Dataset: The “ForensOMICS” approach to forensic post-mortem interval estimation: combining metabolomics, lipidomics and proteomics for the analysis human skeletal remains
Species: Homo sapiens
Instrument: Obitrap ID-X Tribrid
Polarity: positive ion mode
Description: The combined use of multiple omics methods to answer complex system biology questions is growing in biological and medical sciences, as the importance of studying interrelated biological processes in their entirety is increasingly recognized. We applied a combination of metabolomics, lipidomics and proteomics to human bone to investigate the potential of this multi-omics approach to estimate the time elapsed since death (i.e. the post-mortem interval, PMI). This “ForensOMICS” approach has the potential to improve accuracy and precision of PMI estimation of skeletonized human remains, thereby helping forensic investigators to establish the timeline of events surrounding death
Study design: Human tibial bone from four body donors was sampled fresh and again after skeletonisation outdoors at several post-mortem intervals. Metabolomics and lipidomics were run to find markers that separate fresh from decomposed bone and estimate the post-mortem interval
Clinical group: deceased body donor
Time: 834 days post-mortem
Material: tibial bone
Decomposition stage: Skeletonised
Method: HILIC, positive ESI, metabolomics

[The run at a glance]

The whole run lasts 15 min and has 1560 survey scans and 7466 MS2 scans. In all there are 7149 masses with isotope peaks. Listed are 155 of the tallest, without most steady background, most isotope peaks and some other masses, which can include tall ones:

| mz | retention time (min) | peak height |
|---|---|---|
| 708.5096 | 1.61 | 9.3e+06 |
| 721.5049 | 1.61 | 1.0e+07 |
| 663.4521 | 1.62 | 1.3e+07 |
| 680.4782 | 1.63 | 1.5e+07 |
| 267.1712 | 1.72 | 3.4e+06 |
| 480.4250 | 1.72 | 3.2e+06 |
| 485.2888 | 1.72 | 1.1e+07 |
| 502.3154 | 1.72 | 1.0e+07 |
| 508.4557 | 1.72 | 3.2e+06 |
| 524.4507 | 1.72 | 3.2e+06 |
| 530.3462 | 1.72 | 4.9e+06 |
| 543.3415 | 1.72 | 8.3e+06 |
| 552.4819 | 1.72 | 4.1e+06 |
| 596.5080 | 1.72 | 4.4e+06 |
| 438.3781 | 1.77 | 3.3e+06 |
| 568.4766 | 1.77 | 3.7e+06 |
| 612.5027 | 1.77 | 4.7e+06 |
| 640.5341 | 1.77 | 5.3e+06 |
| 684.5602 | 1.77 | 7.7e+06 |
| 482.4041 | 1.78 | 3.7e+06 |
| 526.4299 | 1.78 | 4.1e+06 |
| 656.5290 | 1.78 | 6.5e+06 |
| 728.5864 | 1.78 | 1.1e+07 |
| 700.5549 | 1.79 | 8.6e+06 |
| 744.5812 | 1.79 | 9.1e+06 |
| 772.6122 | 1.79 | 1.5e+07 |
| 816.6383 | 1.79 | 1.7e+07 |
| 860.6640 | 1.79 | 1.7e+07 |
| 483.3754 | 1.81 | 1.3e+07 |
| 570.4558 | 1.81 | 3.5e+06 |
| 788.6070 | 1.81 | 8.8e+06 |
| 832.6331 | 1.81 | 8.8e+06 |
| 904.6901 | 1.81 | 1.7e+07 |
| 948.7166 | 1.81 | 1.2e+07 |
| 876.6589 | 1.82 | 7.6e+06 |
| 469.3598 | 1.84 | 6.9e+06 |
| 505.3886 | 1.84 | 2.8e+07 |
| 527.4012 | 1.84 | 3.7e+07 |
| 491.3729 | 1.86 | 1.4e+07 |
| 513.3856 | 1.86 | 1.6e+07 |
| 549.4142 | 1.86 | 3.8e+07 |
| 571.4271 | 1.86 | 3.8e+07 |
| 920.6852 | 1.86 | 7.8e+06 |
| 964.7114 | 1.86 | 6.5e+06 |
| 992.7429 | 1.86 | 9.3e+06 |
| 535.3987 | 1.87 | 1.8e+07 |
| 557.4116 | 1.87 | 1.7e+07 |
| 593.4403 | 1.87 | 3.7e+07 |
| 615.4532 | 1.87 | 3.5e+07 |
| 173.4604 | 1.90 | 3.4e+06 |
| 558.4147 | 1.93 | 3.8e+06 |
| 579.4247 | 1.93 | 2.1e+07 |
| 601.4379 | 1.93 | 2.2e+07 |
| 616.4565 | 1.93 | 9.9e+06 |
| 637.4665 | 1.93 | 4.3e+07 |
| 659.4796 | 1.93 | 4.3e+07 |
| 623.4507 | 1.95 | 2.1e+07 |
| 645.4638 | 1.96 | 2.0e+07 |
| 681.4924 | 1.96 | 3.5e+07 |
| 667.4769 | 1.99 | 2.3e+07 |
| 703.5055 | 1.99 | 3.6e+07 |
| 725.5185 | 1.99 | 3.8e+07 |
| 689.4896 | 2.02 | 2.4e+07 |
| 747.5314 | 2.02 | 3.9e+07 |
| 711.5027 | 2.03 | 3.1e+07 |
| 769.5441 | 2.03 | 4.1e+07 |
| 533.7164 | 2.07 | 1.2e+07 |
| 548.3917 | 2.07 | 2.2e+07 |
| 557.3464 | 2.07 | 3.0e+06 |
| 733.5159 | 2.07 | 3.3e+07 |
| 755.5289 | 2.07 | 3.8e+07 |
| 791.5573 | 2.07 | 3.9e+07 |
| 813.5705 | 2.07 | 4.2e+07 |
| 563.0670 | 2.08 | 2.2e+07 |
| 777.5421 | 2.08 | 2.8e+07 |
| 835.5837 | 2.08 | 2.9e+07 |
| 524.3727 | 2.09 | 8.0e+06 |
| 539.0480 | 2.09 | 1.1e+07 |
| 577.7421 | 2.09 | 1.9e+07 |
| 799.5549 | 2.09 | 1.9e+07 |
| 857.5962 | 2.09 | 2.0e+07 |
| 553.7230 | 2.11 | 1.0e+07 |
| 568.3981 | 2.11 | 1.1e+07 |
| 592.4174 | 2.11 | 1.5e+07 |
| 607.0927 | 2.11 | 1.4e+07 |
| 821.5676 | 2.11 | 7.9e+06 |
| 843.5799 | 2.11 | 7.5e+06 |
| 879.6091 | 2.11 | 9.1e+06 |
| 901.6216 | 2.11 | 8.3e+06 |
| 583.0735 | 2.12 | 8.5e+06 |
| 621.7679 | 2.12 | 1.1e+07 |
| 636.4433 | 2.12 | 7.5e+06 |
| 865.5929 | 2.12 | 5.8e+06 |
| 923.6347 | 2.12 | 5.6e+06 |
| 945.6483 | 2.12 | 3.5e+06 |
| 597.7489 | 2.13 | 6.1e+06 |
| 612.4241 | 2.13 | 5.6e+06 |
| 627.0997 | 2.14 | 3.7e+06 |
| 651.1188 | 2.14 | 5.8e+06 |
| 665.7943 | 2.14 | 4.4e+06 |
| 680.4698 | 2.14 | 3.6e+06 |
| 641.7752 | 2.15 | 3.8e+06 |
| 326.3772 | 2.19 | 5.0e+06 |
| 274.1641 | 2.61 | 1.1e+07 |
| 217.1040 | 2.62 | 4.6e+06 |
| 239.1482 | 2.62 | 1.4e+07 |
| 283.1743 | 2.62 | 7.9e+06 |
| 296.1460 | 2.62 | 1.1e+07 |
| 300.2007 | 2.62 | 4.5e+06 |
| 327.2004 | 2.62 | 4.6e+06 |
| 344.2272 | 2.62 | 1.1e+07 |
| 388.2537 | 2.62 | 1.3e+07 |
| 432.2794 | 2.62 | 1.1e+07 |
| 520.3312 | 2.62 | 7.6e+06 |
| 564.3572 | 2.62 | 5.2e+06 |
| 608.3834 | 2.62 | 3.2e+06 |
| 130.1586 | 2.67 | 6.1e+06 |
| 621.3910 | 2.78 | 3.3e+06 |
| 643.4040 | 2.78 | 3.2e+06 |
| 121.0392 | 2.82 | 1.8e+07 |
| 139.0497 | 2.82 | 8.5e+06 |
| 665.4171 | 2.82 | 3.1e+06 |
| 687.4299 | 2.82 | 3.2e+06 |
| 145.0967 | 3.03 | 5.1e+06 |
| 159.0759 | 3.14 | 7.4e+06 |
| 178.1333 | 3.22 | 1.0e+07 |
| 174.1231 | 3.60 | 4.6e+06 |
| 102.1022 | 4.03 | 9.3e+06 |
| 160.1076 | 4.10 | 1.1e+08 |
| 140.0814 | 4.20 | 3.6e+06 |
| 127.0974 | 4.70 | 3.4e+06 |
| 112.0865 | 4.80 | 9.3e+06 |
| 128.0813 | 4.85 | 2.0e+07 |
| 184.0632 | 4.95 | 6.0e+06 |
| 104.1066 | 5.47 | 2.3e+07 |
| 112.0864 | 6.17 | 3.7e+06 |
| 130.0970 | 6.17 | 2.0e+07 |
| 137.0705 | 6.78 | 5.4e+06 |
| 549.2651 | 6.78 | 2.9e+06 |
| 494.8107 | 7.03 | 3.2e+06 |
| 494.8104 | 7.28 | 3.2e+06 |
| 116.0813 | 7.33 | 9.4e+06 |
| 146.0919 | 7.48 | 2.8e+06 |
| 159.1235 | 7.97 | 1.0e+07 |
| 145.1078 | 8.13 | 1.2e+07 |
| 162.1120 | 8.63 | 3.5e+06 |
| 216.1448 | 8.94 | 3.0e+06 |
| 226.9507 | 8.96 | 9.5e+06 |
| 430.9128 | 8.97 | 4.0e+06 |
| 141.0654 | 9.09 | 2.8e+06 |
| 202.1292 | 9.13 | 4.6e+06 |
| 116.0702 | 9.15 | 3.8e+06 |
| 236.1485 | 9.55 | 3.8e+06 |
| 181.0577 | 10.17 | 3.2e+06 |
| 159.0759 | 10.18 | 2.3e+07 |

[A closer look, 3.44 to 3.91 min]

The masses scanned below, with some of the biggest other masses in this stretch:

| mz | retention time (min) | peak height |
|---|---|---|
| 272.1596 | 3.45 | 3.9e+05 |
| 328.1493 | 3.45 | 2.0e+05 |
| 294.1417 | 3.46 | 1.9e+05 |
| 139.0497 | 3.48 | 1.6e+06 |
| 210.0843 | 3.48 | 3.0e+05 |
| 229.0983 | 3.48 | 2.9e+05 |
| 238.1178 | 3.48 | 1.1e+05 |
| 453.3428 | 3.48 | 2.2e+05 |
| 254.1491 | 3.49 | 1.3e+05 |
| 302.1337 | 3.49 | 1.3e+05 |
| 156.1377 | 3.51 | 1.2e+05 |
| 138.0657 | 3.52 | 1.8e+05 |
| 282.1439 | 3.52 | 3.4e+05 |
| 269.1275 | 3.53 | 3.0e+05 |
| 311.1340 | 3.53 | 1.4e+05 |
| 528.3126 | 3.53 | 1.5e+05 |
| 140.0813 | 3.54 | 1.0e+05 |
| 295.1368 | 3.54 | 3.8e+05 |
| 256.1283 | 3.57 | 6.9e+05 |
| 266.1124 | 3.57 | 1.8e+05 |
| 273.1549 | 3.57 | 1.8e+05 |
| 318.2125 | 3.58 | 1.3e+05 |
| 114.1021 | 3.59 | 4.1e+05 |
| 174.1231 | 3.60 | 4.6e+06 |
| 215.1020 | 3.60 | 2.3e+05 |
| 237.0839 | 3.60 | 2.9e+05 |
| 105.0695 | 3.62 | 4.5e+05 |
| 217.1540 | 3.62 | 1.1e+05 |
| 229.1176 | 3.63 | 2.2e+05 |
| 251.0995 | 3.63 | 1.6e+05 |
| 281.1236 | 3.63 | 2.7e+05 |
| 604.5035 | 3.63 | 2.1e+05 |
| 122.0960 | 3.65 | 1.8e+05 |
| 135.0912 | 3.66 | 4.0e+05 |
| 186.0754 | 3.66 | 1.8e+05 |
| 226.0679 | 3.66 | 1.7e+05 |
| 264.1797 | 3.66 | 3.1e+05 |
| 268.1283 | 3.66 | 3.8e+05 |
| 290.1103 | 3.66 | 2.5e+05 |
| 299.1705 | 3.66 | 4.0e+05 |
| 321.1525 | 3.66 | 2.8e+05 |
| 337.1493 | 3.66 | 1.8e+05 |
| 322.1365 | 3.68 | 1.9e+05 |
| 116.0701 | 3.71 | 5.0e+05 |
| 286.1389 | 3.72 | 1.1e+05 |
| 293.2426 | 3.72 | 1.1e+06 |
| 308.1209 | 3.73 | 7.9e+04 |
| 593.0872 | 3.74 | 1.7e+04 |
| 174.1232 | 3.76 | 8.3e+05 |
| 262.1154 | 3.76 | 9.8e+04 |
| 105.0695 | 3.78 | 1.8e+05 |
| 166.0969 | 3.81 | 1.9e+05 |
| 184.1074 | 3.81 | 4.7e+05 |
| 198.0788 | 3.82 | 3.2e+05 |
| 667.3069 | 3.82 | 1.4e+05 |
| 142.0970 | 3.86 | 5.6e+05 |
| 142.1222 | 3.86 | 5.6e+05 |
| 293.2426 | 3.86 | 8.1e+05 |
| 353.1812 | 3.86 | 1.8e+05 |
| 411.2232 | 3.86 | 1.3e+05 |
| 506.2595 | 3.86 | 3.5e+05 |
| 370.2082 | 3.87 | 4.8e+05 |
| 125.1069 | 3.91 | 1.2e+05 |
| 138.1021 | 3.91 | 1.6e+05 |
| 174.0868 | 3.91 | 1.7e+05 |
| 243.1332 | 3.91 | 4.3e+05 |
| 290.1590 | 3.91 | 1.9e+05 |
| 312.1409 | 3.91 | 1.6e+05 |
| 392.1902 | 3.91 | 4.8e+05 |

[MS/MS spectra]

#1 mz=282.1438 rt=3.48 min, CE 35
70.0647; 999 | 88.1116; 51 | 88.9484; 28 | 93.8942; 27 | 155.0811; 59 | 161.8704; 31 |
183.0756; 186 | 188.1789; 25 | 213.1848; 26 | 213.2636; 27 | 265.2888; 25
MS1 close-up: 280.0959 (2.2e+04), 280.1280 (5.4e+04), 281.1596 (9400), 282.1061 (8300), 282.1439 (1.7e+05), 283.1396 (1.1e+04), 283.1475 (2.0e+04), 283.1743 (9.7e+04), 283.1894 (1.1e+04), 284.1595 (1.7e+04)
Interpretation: Best ion formula, uncertain: C13H20N3O4+. Confidence 0.78.
Assigned peaks: 70.0647: C4H8N+ | 88.1116: C5H14N+ | 155.0811: C7H11N2O2+ | 183.0756: C8H11N2O3+ (C5H9NO lost)

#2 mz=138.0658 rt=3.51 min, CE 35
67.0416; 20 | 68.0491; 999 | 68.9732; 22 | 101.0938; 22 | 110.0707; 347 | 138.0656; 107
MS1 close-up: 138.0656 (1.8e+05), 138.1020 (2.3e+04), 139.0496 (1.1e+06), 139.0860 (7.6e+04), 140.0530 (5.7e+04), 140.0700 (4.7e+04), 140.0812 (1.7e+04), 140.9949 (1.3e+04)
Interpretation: Ion C6H8N3O+, likely [M+H]+ of C6H7N3O; structure open. Confidence 0.72.
Ranked candidates for C6H7N3O [M+H]+: 0.15 4-cyclopropylimino-1H-pyrazol-5-one, O=C1NN=CC1=NC1CC1 | 0.05 1,3,4,5-tetrahydroimidazo[4,5-b]pyridin-2-one, O=c1[nH]c2c([nH]1)NCC=C2 | 0.80 not listed
Assigned peaks: 68.0491: C4H6N+ (C2H2N2O lost) | 110.0707: C5H8N3+ (CO lost) | 138.0656: C6H8N3O+ precursor

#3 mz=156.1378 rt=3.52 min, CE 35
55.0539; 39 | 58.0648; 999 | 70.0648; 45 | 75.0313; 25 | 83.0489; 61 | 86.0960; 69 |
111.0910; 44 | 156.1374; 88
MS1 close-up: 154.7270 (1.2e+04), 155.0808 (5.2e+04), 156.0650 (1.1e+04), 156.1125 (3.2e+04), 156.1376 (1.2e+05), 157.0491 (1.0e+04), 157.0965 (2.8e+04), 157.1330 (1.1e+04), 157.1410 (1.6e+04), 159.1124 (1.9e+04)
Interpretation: Likely Triacetonamine, CC1(C)CC(=O)CC(C)(C)N1 (C9H17NO, [M+H]+). Confidence 0.84. Likely class: Piperidines.
Ranked candidates for C9H17NO [M+H]+: 0.84 Triacetonamine, CC1(C)CC(=O)CC(C)(C)N1 | 0.16 not listed
Assigned peaks: 58.0648: C3H8N+ (C6H10O lost) | 70.0648: C4H8N+ (C5H10O lost) | 83.0489: C5H7O+ (C4H11N lost) | 86.0960: C5H12N+ (C4H6O lost) | 156.1374: C9H18NO+ precursor

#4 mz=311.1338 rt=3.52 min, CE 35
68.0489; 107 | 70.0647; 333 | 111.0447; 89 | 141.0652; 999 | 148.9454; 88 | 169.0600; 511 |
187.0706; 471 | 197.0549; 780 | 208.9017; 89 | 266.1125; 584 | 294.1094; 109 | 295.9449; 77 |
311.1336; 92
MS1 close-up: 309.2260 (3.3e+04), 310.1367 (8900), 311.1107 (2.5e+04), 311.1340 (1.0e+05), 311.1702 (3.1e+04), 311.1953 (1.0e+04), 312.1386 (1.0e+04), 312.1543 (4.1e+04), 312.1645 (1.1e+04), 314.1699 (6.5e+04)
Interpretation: Ion formula C13H19N4O5+; adduct and structure open. Confidence 0.99. Likely class: Carboxylic acids and derivatives.
Assigned peaks: 68.0489: C4H6N+ | 70.0647: C4H8N+ | 141.0652: C6H9N2O2+ | 169.0600: C7H9N2O3+ | 187.0706: C7H11N2O4+ | 197.0549: C8H9N2O4+ | 266.1125: C12H16N3O4+ (CH3NO lost) | 311.1336: C13H19N4O5+ precursor

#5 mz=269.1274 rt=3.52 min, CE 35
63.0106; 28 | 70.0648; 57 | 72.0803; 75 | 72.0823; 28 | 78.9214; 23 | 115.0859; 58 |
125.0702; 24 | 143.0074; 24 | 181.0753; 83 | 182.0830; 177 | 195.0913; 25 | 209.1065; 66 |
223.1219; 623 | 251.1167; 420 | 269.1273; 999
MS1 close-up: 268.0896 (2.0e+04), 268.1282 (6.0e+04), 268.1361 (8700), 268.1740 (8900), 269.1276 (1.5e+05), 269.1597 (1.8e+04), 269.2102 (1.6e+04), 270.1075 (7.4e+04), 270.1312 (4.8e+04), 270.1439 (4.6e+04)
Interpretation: Ion C16H17N2O2+, likely [M+H]+ of C16H16N2O2; structure open. Confidence 0.98.
Ranked candidates for C16H16N2O2 [M+H]+: 0.12 O=C(O)CCCCc1nccc2c1[nH]c1ccccc12 (in silico) | 0.06 CC(CC(=O)O)Cc1nccc2c1[nH]c1ccccc12 (in silico) | 0.82 not listed
Assigned peaks: 70.0648: C4H8N+ | 72.0803: C4H10N+ | 115.0859: C5H11N2O+ | 181.0753: C12H9N2+ (C4H8O2 lost) | 182.0830: C12H10N2+• | 195.0913: C13H11N2+ (C3H6O2 lost) | 209.1065: C14H13N2+ (C2H4O2 lost) | 223.1219: C15H15N2+ (CH2O2 lost) | 251.1167: C16H15N2O+ (H2O lost) | 269.1273: C16H17N2O2+ precursor

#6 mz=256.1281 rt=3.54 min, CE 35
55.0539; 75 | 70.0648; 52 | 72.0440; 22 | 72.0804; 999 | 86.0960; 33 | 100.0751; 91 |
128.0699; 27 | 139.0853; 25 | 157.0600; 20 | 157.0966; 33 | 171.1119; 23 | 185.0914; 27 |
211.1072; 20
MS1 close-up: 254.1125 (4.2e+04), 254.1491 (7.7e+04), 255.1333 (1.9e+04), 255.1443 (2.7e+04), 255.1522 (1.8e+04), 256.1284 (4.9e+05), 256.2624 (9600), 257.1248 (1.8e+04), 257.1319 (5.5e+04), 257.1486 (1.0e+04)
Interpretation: Ion formula C11H18N3O4+; adduct and structure open. Confidence 0.99. Likely class: Carboxylic acids and derivatives.
Assigned peaks: 55.0539: C4H7+ | 70.0648: C4H8N+ | 72.0804: C4H10N+ | 100.0751: C5H10NO+

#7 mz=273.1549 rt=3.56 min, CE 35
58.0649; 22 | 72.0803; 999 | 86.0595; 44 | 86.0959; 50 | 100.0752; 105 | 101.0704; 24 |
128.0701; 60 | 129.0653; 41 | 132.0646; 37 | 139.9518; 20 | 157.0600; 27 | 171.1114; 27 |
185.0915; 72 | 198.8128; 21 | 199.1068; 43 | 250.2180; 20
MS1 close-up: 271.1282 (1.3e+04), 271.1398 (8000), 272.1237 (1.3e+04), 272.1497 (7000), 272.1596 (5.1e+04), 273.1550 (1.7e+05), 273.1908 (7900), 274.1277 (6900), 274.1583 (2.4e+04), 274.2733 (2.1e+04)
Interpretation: Ion C11H21N4O4+, likely [M+H]+ of C11H20N4O4; structure open. Confidence 0.79.
Ranked candidates for C11H20N4O4 [M+H]+: 0.13 CC(NC(=O)C(NC=O)C(C)C)C(=O)NCC(N)=O (in silico) | 0.87 not listed
Assigned peaks: 72.0803: C4H10N+ | 86.0595: C4H8NO+ | 86.0959: C5H12N+ | 100.0752: C5H10NO+ | 128.0701: C6H10NO2+ | 129.0653: C5H9N2O2+ | 185.0915: C8H13N2O3+ (C3H8N2O lost) | 199.1068: C9H15N2O3+ (C2H6N2O lost)

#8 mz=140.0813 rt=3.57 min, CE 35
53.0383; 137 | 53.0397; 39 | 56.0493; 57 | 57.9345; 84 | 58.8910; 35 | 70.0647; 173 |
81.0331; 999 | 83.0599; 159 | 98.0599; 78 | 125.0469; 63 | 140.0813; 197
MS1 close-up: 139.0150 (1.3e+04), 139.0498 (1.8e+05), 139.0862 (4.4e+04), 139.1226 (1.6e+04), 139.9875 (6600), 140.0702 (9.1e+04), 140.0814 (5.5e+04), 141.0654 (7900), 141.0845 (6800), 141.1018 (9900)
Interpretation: Ion formula C6H10N3O+; adduct and structure open. Possibly formed in the source. Confidence 0.99.
Assigned peaks: 53.0383: C4H5+ (C2H5N3O lost) | 56.0493: C3H6N+ (C3H4N2O lost) | 70.0647: C4H8N+ (C2H2N2O lost) | 81.0331: C5H5O+ (CH5N3 lost) | 83.0599: C4H7N2+ (C2H3NO lost) | 98.0599: C5H8NO+ (CH2N2 lost) | 140.0813: C6H10N3O+ precursor

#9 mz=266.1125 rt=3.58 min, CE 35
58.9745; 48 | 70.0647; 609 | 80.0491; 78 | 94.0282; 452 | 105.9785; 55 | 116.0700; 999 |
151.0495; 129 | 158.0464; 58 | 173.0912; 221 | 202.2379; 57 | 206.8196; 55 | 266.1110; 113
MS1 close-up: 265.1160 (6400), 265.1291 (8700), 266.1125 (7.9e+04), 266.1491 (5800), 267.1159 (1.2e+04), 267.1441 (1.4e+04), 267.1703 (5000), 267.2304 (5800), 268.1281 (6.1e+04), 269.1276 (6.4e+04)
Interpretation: Ion formula C12H16N3O4+; adduct and structure open. Confidence 1.00. Likely class: Carboxylic acids and derivatives.
Assigned peaks: 70.0647: C4H8N+ | 80.0491: C5H6N+ | 94.0282: C5H4NO+ | 116.0700: C5H10NO2+ | 151.0495: C7H7N2O2+ | 173.0912: C7H13N2O3+ (C5H3NO lost) | 266.1110: C12H16N3O4+ precursor

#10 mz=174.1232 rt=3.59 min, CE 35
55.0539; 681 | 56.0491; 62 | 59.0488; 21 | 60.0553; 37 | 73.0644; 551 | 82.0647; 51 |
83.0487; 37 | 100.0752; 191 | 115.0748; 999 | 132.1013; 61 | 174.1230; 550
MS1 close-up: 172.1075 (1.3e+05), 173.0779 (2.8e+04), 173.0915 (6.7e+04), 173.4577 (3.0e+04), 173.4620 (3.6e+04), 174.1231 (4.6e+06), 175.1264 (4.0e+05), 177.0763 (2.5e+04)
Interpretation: Ion C7H16N3O2+, likely [M+H]+ of C7H15N3O2; structure open. Confidence 0.99.
Assigned peaks: 55.0539: C4H7+ | 56.0491: C3H6N+ | 73.0644: C4H9O+ | 82.0647: C5H8N+ (C2H8N2O2 lost) | 100.0752: C5H10NO+ (C2H6N2O lost) | 115.0748: C6H11O2+ (CH5N3 lost) | 132.1013: C6H14NO2+ (CH2N2 lost) | 174.1230: C7H16N3O2+ precursor

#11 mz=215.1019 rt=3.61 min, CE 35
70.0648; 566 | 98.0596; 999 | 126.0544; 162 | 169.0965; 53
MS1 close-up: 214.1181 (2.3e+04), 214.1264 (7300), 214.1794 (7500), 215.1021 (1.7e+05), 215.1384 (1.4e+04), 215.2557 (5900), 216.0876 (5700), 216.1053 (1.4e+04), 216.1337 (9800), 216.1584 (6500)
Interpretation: Ion C9H15N2O4+, likely [M+H]+ of C9H14N2O4; structure open. Confidence 0.99. Likely class: Carboxylic acids and derivatives.
Ranked candidates for C9H14N2O4 [M+H]+: 0.19 CC(NC(=O)C1CCCN1C=O)C(=O)O (in silico) | 0.81 not listed
Assigned peaks: 70.0648: C4H8N+ | 98.0596: C5H8NO+ | 126.0544: C6H8NO2+ (C3H7NO2 lost) | 169.0965: C8H13N2O2+ (CH2O2 lost)

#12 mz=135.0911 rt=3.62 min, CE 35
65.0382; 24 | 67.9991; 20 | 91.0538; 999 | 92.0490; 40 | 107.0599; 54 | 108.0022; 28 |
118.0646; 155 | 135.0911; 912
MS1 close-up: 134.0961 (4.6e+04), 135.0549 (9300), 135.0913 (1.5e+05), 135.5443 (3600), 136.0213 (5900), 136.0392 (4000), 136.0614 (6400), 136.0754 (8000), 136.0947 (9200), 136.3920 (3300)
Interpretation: Ion C8H11N2+, likely [M+H]+ of C8H10N2; structure open. Confidence 0.96. Likely class: Benzene and substituted derivatives.
Ranked candidates for C8H10N2 [M+H]+: 0.46 Benzeneethanimidamide, N=C(N)Cc1ccccc1 | 0.54 not listed
Assigned peaks: 91.0538: C7H7+ (CH4N2 lost) | 92.0490: C6H6N+ (C2H5N lost) | 107.0599: C6H7N2+ (C2H4 lost) | 118.0646: C8H8N+ (NH3 lost) | 135.0911: C8H11N2+ precursor

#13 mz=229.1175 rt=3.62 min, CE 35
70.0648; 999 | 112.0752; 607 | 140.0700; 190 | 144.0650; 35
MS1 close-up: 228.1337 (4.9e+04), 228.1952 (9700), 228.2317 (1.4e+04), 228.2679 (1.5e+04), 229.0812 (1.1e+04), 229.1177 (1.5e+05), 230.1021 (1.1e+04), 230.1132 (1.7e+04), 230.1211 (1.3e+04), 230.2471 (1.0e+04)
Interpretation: Ion C10H17N2O4+, likely [M+H]+ of C10H16N2O4; structure open. Confidence 1.00. Likely class: Carboxylic acids and derivatives.
Ranked candidates for C10H16N2O4 [M+H]+: 0.11 CC(=O)N1CCCC1C(=O)NC(C)C(=O)O (in silico) | 0.89 not listed
Assigned peaks: 70.0648: C4H8N+ | 112.0752: C6H10NO+ | 140.0700: C7H10NO2+ (C3H7NO2 lost)

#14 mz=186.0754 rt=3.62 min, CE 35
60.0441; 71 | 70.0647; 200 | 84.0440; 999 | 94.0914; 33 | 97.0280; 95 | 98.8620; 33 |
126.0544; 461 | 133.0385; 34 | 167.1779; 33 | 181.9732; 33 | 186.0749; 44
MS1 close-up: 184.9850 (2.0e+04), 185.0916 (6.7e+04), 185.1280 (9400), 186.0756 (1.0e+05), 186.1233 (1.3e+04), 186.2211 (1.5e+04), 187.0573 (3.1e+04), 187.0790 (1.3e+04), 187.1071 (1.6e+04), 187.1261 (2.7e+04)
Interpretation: Ion formula C8H12NO4+; adduct and structure open. Confidence 0.99.
Assigned peaks: 60.0441: C2H6NO+ | 70.0647: C4H8N+ | 84.0440: C4H6NO+ | 97.0280: C5H5O2+ (C3H7NO2 lost) | 126.0544: C6H8NO2+ (C2H4O2 lost) | 186.0749: C8H12NO4+ precursor

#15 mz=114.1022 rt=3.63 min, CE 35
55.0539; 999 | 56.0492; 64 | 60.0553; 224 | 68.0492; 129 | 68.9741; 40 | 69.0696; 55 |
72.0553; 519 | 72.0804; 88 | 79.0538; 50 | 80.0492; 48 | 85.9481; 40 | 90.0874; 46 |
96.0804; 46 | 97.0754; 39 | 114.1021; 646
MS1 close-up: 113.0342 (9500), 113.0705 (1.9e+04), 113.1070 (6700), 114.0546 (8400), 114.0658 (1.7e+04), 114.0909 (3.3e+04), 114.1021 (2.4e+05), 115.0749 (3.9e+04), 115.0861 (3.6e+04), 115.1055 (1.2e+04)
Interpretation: Ion C5H12N3+, likely [M+H]+ of C5H11N3; structure open. Confidence 0.97. Likely class: Organonitrogen compounds.
Ranked candidates for C5H11N3 [M+H]+: 0.34 2-but-3-enylguanidine, C=CCCN=C(N)N | 0.05 2-(cyclopropylmethyl)guanidine, NC(N)=NCC1CC1 | 0.61 not listed
Assigned peaks: 55.0539: C4H7+ (CH5N3 lost) | 56.0492: C3H6N+ (C2H6N2 lost) | 68.0492: C4H6N+ (CH6N2 lost) | 72.0804: C4H10N+ (CH2N2 lost) | 114.1021: C5H12N3+ precursor

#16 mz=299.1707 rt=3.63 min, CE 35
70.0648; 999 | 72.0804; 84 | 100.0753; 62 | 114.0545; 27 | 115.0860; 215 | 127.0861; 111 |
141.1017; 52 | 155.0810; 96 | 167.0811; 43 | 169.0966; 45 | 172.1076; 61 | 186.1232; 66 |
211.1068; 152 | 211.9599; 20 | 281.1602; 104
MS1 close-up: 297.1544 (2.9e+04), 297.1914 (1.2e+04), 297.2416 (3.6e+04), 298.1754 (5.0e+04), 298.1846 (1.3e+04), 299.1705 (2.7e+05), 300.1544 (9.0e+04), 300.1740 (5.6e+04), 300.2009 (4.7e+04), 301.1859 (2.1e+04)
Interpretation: Ion C13H23N4O4+, likely [M+H]+ of C13H22N4O4; structure open. Confidence 0.95.
Ranked candidates for C13H22N4O4 [M+H]+: 0.13 CC(C)C(NC=O)C(=O)NCC(=O)N1CCCC1C(N)=O (in silico) | 0.87 not listed
Assigned peaks: 70.0648: C4H8N+ | 72.0804: C4H10N+ | 100.0753: C5H10NO+ | 115.0860: C5H11N2O+ | 127.0861: C6H11N2O+ | 141.1017: C7H13N2O+ | 155.0810: C7H11N2O2+ | 167.0811: C8H11N2O2+ | 169.0966: C8H13N2O2+ | 172.1076: C7H14N3O2+ | 186.1232: C8H16N3O2+ | 211.1068: C10H15N2O3+ (C3H8N2O lost) | 281.1602: C13H21N4O3+ (H2O lost)

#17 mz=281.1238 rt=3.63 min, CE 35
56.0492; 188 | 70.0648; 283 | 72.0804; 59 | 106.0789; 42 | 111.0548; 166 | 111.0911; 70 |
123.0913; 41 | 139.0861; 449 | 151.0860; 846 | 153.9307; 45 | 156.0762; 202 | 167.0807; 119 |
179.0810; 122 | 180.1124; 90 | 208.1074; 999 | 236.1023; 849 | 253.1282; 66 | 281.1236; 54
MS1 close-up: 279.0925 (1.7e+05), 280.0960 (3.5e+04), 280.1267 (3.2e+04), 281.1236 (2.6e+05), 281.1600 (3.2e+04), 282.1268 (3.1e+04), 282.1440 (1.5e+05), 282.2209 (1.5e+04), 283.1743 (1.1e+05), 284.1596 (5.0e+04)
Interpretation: Ion C12H17N4O4+, likely [M+H]+ of C12H16N4O4; structure open. Confidence 0.94. Likely class: Carboxylic acids and derivatives.
Ranked candidates for C12H16N4O4 [M+H]+: 0.13 O=C1CN(C2CCC2N2CC(=O)NC(=O)C2)CC(=O)N1 | 0.87 not listed
Assigned peaks: 56.0492: C3H6N+ | 70.0648: C4H8N+ | 72.0804: C4H10N+ | 111.0548: C5H7N2O+ | 111.0911: C6H11N2+ | 123.0913: C7H11N2+ | 139.0861: C7H11N2O+ | 151.0860: C8H11N2O+ | 156.0762: C6H10N3O2+ | 167.0807: C8H11N2O2+ | 179.0810: C9H11N2O2+ | 180.1124: C9H14N3O+ | 208.1074: C10H14N3O2+ (C2H3NO2 lost) | 236.1023: C11H14N3O3+ (CH3NO lost) | 253.1282: C11H17N4O3+ (CO lost) | 281.1236: C12H17N4O4+ precursor

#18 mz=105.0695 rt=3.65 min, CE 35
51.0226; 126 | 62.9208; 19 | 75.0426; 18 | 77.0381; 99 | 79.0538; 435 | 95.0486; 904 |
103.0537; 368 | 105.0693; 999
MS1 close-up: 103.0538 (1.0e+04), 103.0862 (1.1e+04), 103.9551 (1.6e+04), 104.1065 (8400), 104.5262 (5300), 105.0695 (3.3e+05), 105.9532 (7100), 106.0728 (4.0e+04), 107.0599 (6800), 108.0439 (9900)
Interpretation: Ion formula C8H9+; adduct and structure open.

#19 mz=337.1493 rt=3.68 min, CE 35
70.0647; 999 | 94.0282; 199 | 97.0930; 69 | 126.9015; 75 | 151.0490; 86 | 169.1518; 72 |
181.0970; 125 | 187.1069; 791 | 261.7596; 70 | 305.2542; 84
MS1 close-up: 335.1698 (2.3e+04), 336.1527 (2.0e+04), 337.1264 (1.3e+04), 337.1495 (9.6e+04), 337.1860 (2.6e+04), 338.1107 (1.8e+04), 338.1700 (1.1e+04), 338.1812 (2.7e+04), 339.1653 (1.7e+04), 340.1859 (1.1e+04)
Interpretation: Ranked ion formulas (unconfirmed): C15H21N4O5+, score 0.50. If right, neutral C15H20N4O5, [M+H]+. If C15H21N4O5+: assigned ions: 187.1069 C8H15N2O3+, 181.0970 C9H13N2O2+, 151.0490 C7H7N2O2+, 94.0282 C5H4NO+, 70.0647 C4H8N+. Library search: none.

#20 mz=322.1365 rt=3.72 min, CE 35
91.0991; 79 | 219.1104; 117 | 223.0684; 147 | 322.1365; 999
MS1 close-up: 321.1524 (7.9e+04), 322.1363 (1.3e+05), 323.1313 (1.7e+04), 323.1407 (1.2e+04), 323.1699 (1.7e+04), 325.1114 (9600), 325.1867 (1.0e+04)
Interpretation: Best ion formula, uncertain: C13H21N3NaO5+.

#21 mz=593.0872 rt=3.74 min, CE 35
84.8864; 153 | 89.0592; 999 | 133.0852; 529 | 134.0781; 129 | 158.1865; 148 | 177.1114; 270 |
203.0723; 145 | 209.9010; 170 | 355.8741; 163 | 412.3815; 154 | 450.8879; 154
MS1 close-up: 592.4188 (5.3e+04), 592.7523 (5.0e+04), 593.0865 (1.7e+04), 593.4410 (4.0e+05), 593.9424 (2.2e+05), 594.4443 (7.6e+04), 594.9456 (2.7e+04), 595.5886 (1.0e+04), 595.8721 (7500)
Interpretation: No formula scored well. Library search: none. The spectrum may be mixed.

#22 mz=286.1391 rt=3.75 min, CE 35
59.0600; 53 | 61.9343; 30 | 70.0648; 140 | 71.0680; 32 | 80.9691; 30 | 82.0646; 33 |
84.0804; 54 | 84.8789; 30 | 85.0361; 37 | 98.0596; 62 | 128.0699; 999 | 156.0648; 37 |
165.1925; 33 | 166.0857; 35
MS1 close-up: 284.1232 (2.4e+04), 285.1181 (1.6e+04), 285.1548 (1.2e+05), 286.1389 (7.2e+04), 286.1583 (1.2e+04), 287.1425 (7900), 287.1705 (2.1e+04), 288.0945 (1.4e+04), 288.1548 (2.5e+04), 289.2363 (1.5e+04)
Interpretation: Ion C12H20N3O5+, likely [M+H]+ of C12H19N3O5; structure open. Confidence 0.76. Likely class: Carboxylic acids and derivatives.
Assigned peaks: 59.0600: C2H7N2+ | 70.0648: C4H8N+ | 84.0804: C5H10N+ | 98.0596: C5H8NO+ | 128.0699: C6H10NO2+

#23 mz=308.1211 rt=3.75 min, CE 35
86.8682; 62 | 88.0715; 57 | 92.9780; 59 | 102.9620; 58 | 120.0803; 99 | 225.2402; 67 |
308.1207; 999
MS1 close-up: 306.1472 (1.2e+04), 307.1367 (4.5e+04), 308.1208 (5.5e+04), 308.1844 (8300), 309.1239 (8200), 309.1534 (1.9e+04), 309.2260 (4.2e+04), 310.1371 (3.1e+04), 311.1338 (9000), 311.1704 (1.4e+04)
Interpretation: Ion formula C12H19N3NaO5+; adduct and structure open. This ion alone may not settle the call.

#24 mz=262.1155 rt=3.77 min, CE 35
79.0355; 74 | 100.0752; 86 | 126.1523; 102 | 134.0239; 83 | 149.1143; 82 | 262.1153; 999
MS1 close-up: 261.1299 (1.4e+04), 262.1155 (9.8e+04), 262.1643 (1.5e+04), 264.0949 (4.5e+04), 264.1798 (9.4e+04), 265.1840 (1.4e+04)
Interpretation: Ion C11H17N3NaO3+, likely [M+Na]+ of C11H17N3O3; structure open. Confidence 0.88. Likely class: Carboxylic acids and derivatives. This ion alone may not settle the call.
Assigned peaks: 100.0752: C5H10NO+ | 134.0239: C7H4NO2+ | 262.1153: C11H17N3NaO3+ precursor

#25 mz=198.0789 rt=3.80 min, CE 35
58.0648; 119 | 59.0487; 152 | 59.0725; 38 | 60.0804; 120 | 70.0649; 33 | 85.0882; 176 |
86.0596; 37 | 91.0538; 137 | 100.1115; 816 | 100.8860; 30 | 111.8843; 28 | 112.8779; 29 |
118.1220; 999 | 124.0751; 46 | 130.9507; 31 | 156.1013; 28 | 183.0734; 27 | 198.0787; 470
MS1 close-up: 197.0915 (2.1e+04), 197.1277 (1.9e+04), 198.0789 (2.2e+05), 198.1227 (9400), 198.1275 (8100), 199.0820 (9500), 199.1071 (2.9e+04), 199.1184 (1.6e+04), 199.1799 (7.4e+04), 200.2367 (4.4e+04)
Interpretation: Best ion formula, uncertain: C6H16NO4S+. Confidence 0.83. Likely class: Organic sulfuric acids and derivatives.
Ranked candidates for C6H16NO4S [M]+: 0.21 CC(C[N+](C)(C)C)OS(=O)(=O)O (in silico) | 0.79 not listed
Assigned peaks: 58.0648: C3H8N+ | 59.0487: C3H7O+ | 60.0804: C3H10N+ | 100.1115: C6H14N+ (H2O4S lost) | 118.1220: C6H16NO+ (SO3 lost) | 198.0787: C6H16NO4S+ precursor

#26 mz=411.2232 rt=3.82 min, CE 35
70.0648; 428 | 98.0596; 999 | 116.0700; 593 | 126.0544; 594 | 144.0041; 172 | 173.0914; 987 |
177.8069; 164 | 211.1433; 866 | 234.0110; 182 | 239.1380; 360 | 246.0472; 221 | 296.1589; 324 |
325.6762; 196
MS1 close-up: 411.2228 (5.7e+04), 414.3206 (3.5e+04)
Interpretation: Best ion formula, uncertain: C19H31N4O6+. Confidence 0.64.
Ranked candidates for C19H30N4O6 [M+H]+: 0.09 CC(C)CC(NC(=O)C1CCCN1C=O)C(=O)NCC(=O)N1CCCC1C(=O)O (in silico) | 0.04 CCC(C)C(NC(=O)C1CCCN1C=O)C(=O)NCC(=O)N1CCCC1C(=O)O (in silico) | 0.87 not listed
Assigned peaks: 70.0648: C4H8N+ | 98.0596: C5H8NO+ | 116.0700: C5H10NO2+ | 126.0544: C6H8NO2+ | 144.0041: C3H2N3O4+ | 173.0914: C7H13N2O3+ | 211.1433: C11H19N2O2+ | 239.1380: C12H19N2O3+ | 296.1589: C14H22N3O4+

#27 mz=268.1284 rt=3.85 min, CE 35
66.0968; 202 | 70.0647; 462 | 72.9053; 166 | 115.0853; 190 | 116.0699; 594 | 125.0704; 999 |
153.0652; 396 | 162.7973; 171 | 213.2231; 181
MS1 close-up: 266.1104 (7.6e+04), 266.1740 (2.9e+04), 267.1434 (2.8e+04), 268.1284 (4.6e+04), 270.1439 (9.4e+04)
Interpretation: Ion C12H18N3O4+, likely [M+H]+ of C12H17N3O4; structure open. Confidence 0.93. Likely class: Carboxylic acids and derivatives.
Assigned peaks: 70.0647: C4H8N+ | 115.0853: C5H11N2O+ | 116.0699: C5H10NO2+ | 125.0704: C6H9N2O+ | 153.0652: C7H9N2O2+

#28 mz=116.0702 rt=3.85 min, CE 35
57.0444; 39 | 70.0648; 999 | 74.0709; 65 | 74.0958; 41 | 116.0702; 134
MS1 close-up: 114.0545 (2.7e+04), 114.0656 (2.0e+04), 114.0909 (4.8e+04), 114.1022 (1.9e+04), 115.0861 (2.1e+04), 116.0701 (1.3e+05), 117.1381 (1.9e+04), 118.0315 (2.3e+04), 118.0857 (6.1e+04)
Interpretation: Ion formula C5H10NO2+; adduct and structure open. Confidence 1.00. Likely class: Carboxylic acids and derivatives. Possibly formed in the source.
Assigned peaks: 70.0648: C4H8N+ (CH2O2 lost) | 116.0702: C5H10NO2+ precursor

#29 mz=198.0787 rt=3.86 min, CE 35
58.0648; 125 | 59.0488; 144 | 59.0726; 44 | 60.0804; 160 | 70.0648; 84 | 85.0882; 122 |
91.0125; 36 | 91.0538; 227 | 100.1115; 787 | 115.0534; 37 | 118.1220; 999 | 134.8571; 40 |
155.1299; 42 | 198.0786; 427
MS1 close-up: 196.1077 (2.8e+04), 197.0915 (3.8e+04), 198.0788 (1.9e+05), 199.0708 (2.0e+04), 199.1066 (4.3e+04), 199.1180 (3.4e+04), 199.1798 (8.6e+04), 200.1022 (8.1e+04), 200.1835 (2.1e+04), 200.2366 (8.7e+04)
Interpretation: Best ion formula, uncertain: C6H16NO4S+. Confidence 0.83. Likely class: Organic sulfuric acids and derivatives.
Assigned peaks: 58.0648: C3H8N+ | 59.0488: C3H7O+ | 60.0804: C3H10N+ | 70.0648: C4H8N+ | 100.1115: C6H14N+ (H2O4S lost) | 118.1220: C6H16NO+ (SO3 lost) | 198.0786: C6H16NO4S+ precursor

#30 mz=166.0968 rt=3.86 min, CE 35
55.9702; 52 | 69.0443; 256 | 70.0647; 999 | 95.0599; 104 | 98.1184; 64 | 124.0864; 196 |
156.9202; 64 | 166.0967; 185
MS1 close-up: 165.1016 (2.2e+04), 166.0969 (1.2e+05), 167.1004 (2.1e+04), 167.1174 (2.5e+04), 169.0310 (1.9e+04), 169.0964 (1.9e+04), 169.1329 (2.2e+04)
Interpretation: Ion formula C8H12N3O+; adduct and structure open. Confidence 0.99.
Assigned peaks: 69.0443: C3H5N2+ (C5H7NO lost) | 70.0647: C4H8N+ (C4H4N2O lost) | 95.0599: C5H7N2+ (C3H5NO lost) | 124.0864: C6H10N3+ (C2H2O lost) | 166.0967: C8H12N3O+ precursor

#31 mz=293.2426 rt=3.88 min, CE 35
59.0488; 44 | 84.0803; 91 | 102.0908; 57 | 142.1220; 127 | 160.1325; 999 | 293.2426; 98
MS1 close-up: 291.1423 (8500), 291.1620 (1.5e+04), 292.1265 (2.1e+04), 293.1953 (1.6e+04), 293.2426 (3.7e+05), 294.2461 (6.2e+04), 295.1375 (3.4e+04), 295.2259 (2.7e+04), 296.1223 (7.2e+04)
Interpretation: [M+H]+, C14H32N2O4, CC(O)CN(CCN(CC(C)O)CC(C)O)CC(C)O, Edetol [level 2]. (Organic nitrogen compounds / Organonitrogen compounds).
Assigned peaks: 59.0488: C3H7O+ | 84.0803: C5H10N+ | 102.0908: C5H12NO+ | 142.1220: C8H16NO+ | 160.1325: C8H18NO2+ | 293.2426: C14H33N2O4+ precursor

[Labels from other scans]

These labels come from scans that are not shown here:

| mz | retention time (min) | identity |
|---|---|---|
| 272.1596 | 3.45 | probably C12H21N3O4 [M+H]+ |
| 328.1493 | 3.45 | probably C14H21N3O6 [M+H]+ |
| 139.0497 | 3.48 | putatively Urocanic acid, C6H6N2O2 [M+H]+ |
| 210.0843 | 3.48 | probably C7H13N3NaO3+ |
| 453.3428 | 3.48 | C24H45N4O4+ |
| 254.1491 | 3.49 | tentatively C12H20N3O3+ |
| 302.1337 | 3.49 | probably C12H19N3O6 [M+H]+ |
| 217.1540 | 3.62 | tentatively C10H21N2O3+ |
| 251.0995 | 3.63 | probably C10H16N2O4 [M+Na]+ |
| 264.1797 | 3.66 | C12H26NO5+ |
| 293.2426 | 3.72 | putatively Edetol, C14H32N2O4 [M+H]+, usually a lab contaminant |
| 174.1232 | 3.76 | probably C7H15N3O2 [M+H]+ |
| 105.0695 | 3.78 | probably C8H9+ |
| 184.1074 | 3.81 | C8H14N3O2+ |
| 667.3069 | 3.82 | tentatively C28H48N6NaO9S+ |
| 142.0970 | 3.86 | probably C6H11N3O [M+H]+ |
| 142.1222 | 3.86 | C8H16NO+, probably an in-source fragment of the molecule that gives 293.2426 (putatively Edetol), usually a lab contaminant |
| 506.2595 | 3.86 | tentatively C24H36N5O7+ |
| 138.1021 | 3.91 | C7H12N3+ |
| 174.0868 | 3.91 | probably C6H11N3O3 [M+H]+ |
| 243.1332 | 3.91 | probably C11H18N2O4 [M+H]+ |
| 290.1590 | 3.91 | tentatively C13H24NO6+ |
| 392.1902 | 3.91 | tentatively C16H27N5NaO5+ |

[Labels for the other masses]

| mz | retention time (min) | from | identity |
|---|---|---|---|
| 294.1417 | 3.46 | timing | probably [M+Na]+ of the molecule that gives 272.1596 (C12H21N3O4) |
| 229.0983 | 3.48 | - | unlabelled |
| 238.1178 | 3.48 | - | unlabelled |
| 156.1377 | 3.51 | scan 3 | likely Triacetonamine, C9H17NO [M+H]+, usually a lab contaminant |
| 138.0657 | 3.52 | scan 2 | probably C6H7N3O [M+H]+ |
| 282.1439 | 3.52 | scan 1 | tentatively C13H20N3O4+ |
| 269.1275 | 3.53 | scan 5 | probably C16H16N2O2 [M+H]+ |
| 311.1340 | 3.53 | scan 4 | C13H19N4O5+ |
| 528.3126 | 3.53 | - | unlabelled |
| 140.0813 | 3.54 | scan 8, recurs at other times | C6H10N3O+ (perhaps background, or a peak's tail) |
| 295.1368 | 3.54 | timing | probably [M+Na]+ of the molecule that gives 273.1549 (C11H20N4O4) |
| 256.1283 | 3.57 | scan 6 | C11H18N3O4+ |
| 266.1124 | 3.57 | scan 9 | C12H16N3O4+ |
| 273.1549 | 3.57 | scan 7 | probably C11H20N4O4 [M+H]+ |
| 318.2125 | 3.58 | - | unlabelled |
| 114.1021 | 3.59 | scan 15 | probably C5H11N3 [M+H]+ |
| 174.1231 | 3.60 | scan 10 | probably C7H15N3O2 [M+H]+ |
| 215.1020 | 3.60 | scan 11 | probably C9H14N2O4 [M+H]+ |
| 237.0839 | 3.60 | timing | probably [M+Na]+ of the molecule that gives 215.1020 (C9H14N2O4) |
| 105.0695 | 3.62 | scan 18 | probably C8H9+ |
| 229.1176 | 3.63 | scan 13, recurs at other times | probably C10H16N2O4 [M+H]+ (perhaps background, or a peak's tail) |
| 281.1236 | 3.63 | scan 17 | probably C12H16N4O4 [M+H]+ |
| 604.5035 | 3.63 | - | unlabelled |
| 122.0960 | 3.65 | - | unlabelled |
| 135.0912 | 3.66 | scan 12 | probably C8H10N2 [M+H]+ |
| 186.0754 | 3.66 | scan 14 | C8H12NO4+ |
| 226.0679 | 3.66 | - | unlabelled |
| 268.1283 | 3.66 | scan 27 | probably C12H17N3O4 [M+H]+ |
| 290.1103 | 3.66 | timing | probably [M+Na]+ of the molecule that gives 268.1283 (C12H17N3O4) |
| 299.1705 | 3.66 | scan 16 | probably C13H22N4O4 [M+H]+ |
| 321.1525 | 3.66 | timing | probably [M+Na]+ of the molecule that gives 299.1705 (C13H22N4O4) |
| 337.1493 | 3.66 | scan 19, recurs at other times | unlabelled (perhaps background, or a peak's tail) |
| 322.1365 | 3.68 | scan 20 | tentatively C13H21N3NaO5+ |
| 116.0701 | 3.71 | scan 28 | C5H10NO2+ |
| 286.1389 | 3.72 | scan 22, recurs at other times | probably C12H19N3O5 [M+H]+ (perhaps background, or a peak's tail) |
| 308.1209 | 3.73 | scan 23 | probably C12H19N3NaO5+ |
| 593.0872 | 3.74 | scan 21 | unlabelled |
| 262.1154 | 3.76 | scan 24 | probably C11H17N3O3 [M+Na]+ |
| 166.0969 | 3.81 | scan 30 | C8H12N3O+ |
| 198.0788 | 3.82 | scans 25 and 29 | tentatively C6H16NO4S+ |
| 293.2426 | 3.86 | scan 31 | putatively Edetol, C14H32N2O4 [M+H]+, usually a lab contaminant |
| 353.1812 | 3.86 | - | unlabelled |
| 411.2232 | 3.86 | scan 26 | tentatively C19H31N4O6+ |
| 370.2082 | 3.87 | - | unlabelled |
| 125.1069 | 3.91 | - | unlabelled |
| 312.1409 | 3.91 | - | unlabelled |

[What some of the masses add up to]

- At 3.45 min, 2 masses probably come from one molecule, C12H21N3O4: 272.1596 [M+H]+ and 294.1417 [M+Na]+.
- At 3.57 min, 2 masses probably come from one molecule, C11H20N4O4: 273.1549 [M+H]+ and 295.1368 [M+Na]+.
- At 3.60 min, 2 masses probably come from one molecule, C9H14N2O4: 215.1020 [M+H]+ and 237.0839 [M+Na]+.
- At 3.66 min, 2 masses probably come from one molecule, C13H22N4O4: 299.1705 [M+H]+ and 321.1525 [M+Na]+.
- At 3.66 min, 2 masses probably come from one molecule, C12H17N3O4: 268.1283 [M+H]+ and 290.1103 [M+Na]+.
- At 3.86 min, 2 masses probably come from one molecule, putatively Edetol (C14H32N2O4), usually a lab contaminant: 293.2426 [M+H]+ and 142.1222 fragment.